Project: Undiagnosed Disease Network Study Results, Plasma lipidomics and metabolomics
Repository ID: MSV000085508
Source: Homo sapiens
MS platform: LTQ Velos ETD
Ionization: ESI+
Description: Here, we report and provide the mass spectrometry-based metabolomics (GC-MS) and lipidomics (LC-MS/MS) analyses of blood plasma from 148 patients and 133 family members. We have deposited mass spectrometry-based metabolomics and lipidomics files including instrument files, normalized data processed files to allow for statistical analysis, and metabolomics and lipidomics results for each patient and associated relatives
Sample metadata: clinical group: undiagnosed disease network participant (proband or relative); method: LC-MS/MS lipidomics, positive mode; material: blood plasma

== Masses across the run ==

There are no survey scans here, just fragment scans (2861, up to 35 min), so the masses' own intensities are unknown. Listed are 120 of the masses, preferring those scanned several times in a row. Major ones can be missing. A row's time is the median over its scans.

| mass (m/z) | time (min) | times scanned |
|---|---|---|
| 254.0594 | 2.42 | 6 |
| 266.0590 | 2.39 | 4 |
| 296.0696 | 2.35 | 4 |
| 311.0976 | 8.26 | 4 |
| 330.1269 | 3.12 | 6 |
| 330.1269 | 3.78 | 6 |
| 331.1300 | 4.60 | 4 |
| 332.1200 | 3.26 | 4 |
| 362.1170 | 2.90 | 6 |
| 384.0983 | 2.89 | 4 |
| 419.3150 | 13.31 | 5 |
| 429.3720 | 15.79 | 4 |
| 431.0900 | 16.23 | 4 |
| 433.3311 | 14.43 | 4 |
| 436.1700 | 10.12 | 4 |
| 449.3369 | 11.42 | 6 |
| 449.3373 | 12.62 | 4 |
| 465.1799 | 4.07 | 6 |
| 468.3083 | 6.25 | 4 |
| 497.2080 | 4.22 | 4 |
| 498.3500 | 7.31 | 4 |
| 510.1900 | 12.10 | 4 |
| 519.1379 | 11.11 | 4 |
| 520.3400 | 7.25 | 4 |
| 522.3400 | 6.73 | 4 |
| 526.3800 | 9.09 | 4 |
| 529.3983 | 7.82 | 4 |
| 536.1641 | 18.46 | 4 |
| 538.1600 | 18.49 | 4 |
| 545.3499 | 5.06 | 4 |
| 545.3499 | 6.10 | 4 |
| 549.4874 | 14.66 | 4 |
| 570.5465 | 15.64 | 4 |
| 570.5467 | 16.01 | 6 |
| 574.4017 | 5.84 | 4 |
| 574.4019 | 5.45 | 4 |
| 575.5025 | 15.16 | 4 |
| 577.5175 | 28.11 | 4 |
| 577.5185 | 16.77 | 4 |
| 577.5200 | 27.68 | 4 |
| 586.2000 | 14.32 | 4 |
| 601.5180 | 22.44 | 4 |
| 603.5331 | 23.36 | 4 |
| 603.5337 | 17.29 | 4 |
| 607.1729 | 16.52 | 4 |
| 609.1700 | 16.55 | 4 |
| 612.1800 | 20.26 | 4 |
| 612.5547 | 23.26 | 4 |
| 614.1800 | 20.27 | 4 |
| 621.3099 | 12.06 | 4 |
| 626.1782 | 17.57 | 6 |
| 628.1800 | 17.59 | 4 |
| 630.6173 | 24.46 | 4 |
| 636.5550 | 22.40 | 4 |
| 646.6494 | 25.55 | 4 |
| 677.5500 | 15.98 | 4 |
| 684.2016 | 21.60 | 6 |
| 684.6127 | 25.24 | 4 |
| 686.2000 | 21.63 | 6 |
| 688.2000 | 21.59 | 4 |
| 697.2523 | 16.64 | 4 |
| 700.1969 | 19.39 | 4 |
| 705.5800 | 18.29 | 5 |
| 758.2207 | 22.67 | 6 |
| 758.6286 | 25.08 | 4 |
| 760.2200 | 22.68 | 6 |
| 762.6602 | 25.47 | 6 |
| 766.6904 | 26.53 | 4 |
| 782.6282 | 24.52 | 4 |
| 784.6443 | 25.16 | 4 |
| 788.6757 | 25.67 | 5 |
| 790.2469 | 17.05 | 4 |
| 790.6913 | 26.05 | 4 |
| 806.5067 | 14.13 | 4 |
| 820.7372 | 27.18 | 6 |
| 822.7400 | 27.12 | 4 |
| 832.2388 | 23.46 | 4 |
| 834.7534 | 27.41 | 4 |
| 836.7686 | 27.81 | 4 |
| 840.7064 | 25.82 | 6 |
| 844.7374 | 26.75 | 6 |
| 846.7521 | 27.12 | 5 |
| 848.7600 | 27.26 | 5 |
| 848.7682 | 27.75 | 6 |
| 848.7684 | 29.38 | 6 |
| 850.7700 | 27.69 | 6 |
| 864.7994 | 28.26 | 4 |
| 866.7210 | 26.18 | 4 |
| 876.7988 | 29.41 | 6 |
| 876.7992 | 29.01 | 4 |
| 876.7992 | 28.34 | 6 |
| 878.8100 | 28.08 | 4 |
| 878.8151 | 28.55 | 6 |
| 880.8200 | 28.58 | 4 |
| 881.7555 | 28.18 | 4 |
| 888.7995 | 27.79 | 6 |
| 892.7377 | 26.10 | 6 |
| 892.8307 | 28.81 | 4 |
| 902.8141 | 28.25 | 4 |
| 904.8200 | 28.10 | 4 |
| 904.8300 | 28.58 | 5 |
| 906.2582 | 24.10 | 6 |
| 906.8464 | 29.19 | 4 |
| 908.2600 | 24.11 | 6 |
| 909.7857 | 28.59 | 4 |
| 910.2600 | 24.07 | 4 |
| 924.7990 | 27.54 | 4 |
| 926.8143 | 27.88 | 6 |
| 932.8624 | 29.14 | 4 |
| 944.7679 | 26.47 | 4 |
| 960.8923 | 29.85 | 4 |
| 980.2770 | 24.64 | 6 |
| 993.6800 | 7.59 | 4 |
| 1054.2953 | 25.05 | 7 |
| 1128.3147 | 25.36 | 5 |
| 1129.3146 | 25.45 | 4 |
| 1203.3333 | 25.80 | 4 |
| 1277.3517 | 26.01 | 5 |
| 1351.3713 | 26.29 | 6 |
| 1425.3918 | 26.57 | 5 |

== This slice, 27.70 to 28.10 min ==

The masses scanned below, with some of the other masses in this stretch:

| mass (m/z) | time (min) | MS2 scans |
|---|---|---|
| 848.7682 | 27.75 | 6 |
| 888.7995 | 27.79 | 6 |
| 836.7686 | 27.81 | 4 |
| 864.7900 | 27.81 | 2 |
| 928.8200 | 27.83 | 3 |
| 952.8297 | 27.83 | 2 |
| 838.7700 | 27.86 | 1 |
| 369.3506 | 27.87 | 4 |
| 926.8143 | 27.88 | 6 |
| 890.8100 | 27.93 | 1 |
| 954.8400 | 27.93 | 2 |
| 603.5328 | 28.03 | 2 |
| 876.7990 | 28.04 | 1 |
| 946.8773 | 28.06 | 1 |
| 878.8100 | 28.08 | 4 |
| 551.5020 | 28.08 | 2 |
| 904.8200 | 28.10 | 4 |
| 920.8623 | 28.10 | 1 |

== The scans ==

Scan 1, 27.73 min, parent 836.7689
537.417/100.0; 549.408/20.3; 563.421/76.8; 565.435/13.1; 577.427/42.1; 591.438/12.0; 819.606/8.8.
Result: The ion is C52H102NO6+. This scan alone may not settle the call. Some main peaks are unassigned, so the spectrum may be mixed.

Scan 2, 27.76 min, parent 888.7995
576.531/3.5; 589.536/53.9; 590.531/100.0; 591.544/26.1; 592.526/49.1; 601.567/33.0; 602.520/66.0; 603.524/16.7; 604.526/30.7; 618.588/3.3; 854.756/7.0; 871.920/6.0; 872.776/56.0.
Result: Best ion formula, uncertain: C56H106NO6+.

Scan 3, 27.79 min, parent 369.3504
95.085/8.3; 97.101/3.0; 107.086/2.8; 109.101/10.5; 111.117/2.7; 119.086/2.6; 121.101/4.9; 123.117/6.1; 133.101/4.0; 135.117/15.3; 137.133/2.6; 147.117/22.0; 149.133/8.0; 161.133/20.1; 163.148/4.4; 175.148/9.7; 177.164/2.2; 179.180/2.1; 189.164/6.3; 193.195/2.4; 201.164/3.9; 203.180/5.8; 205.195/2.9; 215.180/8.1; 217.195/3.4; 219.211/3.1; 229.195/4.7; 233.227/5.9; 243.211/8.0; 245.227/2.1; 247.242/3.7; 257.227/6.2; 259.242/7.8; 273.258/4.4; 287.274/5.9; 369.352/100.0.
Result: The ion is C27H45+. Confidence 1.00.
Peak assignments: m/z 95.085 C7H11+; m/z 97.101 C7H13+; m/z 107.086 C8H11+; m/z 109.101 C8H13+; m/z 111.117 C8H15+; m/z 119.086 C9H11+; m/z 121.101 C9H13+; m/z 123.117 C9H15+; m/z 133.101 C10H13+; m/z 135.117 C10H15+; m/z 137.133 C10H17+; m/z 147.117 C11H15+; m/z 149.133 C11H17+; m/z 161.133 C12H17+; m/z 163.148 C12H19+; m/z 175.148 C13H19+; m/z 177.164 C13H21+; m/z 179.180 C13H23+; m/z 189.164 C14H21+; m/z 193.195 C14H25+; m/z 201.164 C15H21+; m/z 203.180 C15H23+; m/z 205.195 C15H25+; m/z 215.180 C16H23+; m/z 217.195 C16H25+; m/z 219.211 C16H27+; m/z 229.195 C17H25+; m/z 233.227 C17H29+; m/z 243.211 C18H27+; m/z 245.227 C18H29+; m/z 247.242 C18H31+; m/z 257.227 C19H29+; m/z 259.242 C19H31+; m/z 273.258 C20H33+ (loss of C7H12); m/z 287.274 C21H35+ (loss of C6H10); m/z 369.352 precursor

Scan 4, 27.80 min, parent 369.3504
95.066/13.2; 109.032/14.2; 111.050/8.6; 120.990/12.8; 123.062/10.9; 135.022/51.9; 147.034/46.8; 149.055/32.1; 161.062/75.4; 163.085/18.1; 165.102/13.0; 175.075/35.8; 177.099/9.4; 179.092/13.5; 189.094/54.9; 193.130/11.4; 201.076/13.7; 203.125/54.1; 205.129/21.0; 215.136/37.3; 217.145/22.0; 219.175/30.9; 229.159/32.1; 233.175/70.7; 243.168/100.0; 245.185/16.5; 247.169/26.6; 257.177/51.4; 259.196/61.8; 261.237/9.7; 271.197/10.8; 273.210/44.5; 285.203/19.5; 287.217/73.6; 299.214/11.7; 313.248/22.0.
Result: The ion is C27H45+. This scan alone may not settle the call. Some main peaks are unassigned, so the spectrum may be mixed.

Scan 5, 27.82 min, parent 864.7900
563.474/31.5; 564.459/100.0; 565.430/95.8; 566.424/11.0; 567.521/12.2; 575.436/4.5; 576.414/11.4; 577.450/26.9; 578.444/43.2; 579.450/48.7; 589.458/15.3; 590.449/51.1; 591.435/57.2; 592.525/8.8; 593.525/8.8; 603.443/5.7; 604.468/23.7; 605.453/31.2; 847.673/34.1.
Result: Best ion formula, uncertain: C54H104NO6+. What was isolated is the M+2 isotope of that ion.

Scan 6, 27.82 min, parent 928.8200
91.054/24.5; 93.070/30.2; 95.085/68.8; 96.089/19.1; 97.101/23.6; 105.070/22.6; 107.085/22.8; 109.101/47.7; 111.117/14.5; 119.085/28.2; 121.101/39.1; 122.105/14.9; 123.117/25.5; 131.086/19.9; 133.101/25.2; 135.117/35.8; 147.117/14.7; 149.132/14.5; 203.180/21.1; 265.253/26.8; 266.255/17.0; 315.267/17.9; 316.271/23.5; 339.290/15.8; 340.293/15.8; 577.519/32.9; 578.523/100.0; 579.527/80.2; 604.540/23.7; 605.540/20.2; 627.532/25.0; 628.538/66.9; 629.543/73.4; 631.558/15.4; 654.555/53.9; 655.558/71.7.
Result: The ion is C59H108NO6+. Confidence 0.97. Class: Glycerolipids. What was isolated is the M+2 isotope of that ion.

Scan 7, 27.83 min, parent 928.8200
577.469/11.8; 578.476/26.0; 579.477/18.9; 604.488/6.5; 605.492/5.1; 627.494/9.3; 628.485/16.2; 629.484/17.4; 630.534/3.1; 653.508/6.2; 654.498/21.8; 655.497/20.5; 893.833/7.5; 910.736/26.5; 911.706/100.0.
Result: Best ion formula, uncertain: C59H108NO6+. What was isolated is the M+2 isotope of that ion.

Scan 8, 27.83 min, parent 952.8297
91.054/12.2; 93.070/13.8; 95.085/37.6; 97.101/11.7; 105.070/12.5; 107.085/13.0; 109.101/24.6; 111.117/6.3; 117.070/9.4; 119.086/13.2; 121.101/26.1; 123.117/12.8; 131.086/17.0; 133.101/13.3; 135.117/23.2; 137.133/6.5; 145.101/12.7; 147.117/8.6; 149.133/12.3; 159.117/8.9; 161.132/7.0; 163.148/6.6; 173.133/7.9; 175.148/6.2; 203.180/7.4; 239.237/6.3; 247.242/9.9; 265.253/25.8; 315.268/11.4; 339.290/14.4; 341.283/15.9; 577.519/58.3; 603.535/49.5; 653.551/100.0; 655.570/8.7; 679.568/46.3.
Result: Level 3: TG 58:6 | C61H106O6 | [M+NH4]+.
Peak assignments: m/z 91.054 C7H7+; m/z 93.070 C7H9+; m/z 95.085 C7H11+; m/z 97.101 C7H13+; m/z 105.070 C8H9+; m/z 107.085 C8H11+; m/z 109.101 C8H13+; m/z 111.117 C8H15+; m/z 117.070 C9H9+; m/z 119.086 C9H11+; m/z 121.101 C9H13+; m/z 123.117 C9H15+; m/z 131.086 C10H11+; m/z 133.101 C10H13+; m/z 135.117 C10H15+; m/z 137.133 C10H17+; m/z 145.101 C11H13+; m/z 147.117 C11H15+; m/z 149.133 C11H17+; m/z 159.117 C12H15+; m/z 161.132 C12H17+; m/z 163.148 C12H19+; m/z 173.133 C13H17+; m/z 175.148 C13H19+; m/z 203.180 C15H23+; m/z 239.237 C16H31O+; m/z 247.242 C18H31+; m/z 265.253 C18H33O+; m/z 315.268 C22H35O+; m/z 339.290 C21H39O3+; m/z 341.283 C24H37O+; m/z 577.519 C37H69O4+; m/z 603.535 C39H71O4+; m/z 653.551 C43H73O4+; m/z 655.570 C43H75O4+; m/z 679.568 C45H75O4+

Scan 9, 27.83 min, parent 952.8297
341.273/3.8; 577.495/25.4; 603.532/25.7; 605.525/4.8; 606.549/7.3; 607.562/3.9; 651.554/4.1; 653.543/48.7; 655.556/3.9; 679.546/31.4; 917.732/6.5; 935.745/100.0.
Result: Best ion formula, uncertain: C61H110NO6+. This scan alone may not settle the call. Some main peaks are unassigned, so the spectrum may be mixed.

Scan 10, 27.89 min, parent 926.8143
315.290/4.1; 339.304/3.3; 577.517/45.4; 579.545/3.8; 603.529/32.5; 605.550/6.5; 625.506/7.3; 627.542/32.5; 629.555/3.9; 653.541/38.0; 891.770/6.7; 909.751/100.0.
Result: The ion is C59H108NO6+.

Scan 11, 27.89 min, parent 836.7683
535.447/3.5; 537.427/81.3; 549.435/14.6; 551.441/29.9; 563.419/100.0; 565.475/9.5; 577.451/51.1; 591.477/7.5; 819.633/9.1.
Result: The ion is C52H102NO6+. This scan alone may not settle the call. Some main peaks are unassigned, so the spectrum may be mixed.

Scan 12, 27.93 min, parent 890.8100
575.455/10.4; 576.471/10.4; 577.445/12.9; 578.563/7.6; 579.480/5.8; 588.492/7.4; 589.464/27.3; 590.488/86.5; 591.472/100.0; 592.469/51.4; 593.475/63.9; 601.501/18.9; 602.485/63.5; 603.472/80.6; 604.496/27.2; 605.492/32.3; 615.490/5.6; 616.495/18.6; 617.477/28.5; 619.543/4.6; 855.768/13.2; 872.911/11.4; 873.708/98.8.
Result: Best ion formula, uncertain: C56H106NO6+. What was isolated is the M+2 isotope of that ion.

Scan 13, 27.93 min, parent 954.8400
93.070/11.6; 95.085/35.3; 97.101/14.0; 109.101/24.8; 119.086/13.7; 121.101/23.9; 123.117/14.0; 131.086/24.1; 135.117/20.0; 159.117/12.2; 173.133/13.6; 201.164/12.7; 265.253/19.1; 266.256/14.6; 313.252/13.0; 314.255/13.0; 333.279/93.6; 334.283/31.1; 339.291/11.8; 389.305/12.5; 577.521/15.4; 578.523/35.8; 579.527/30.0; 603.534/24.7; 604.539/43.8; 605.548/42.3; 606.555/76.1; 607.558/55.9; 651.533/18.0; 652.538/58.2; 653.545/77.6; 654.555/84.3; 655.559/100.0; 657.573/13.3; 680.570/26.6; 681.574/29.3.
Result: The ion is C61H110NO6+. What was isolated is the M+2 isotope of that ion.

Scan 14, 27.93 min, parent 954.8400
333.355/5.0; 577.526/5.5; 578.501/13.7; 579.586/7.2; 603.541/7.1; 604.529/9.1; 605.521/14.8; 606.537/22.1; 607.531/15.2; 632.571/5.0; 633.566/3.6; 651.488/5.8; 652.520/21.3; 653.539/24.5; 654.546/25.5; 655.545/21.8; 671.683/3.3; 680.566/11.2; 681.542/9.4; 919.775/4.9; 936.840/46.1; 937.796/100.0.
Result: The ion is C61H110NO6+. What was isolated is the M+2 isotope of that ion.

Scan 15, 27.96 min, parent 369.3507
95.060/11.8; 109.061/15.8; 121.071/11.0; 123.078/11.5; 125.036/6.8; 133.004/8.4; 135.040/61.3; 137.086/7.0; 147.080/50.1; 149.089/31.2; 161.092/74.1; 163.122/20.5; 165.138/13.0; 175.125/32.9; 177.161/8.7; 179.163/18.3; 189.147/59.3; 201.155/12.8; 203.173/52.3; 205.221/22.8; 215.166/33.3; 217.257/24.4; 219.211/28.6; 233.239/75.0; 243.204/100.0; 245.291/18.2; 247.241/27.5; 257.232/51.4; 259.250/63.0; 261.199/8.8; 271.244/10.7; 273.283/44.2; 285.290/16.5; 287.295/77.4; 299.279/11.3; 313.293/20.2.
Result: The ion is C27H45+. This scan alone may not settle the call. Some main peaks are unassigned, so the spectrum may be mixed.

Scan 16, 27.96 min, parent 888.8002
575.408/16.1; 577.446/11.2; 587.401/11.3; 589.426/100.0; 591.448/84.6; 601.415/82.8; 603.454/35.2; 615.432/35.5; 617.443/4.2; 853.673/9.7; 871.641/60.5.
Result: The ion is C56H106NO6+. This scan alone may not settle the call. Some main peaks are unassigned, so the spectrum may be mixed.

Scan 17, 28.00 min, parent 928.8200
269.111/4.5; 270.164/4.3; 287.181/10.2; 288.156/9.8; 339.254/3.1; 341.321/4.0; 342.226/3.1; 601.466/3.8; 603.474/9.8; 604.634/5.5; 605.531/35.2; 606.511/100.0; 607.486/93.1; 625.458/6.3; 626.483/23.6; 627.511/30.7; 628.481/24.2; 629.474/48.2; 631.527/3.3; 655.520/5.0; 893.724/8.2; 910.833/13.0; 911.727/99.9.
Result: The ion is C59H108NO6+. What was isolated is the M+2 isotope of that ion.

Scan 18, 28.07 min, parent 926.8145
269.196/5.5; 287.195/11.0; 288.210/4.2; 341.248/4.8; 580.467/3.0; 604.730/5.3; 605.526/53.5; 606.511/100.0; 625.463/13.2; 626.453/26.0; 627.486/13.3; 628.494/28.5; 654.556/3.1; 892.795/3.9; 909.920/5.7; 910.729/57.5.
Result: Best ion formula, uncertain: C59H108NO6+. Some main peaks are unassigned, so the spectrum may be mixed.

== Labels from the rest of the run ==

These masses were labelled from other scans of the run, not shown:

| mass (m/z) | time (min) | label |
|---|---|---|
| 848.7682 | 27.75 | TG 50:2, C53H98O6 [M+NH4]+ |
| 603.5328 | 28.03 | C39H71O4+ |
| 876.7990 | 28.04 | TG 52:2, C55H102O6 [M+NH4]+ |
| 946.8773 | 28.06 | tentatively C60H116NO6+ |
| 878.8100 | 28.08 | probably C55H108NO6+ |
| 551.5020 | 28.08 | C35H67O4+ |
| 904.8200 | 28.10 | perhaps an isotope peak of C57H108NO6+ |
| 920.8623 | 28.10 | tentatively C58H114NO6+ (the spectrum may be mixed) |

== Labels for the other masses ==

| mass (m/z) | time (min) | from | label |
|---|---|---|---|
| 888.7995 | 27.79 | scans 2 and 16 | tentatively C56H106NO6+ |
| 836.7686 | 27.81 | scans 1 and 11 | probably C52H102NO6+ (the spectrum may be mixed) |
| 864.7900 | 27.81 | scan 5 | perhaps an isotope peak of C54H104NO6+ |
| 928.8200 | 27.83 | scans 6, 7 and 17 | perhaps an isotope peak of C59H108NO6+ |
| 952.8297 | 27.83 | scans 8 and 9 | TG 58:6, C61H106O6 [M+NH4]+ |
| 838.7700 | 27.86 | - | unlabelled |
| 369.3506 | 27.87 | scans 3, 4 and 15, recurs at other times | C27H45+ (perhaps background, or a peak's tail) |
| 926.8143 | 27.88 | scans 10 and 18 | probably C59H108NO6+ |
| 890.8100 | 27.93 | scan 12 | perhaps an isotope peak of C56H106NO6+ |
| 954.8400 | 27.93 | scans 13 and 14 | perhaps an isotope peak of C61H110NO6+ |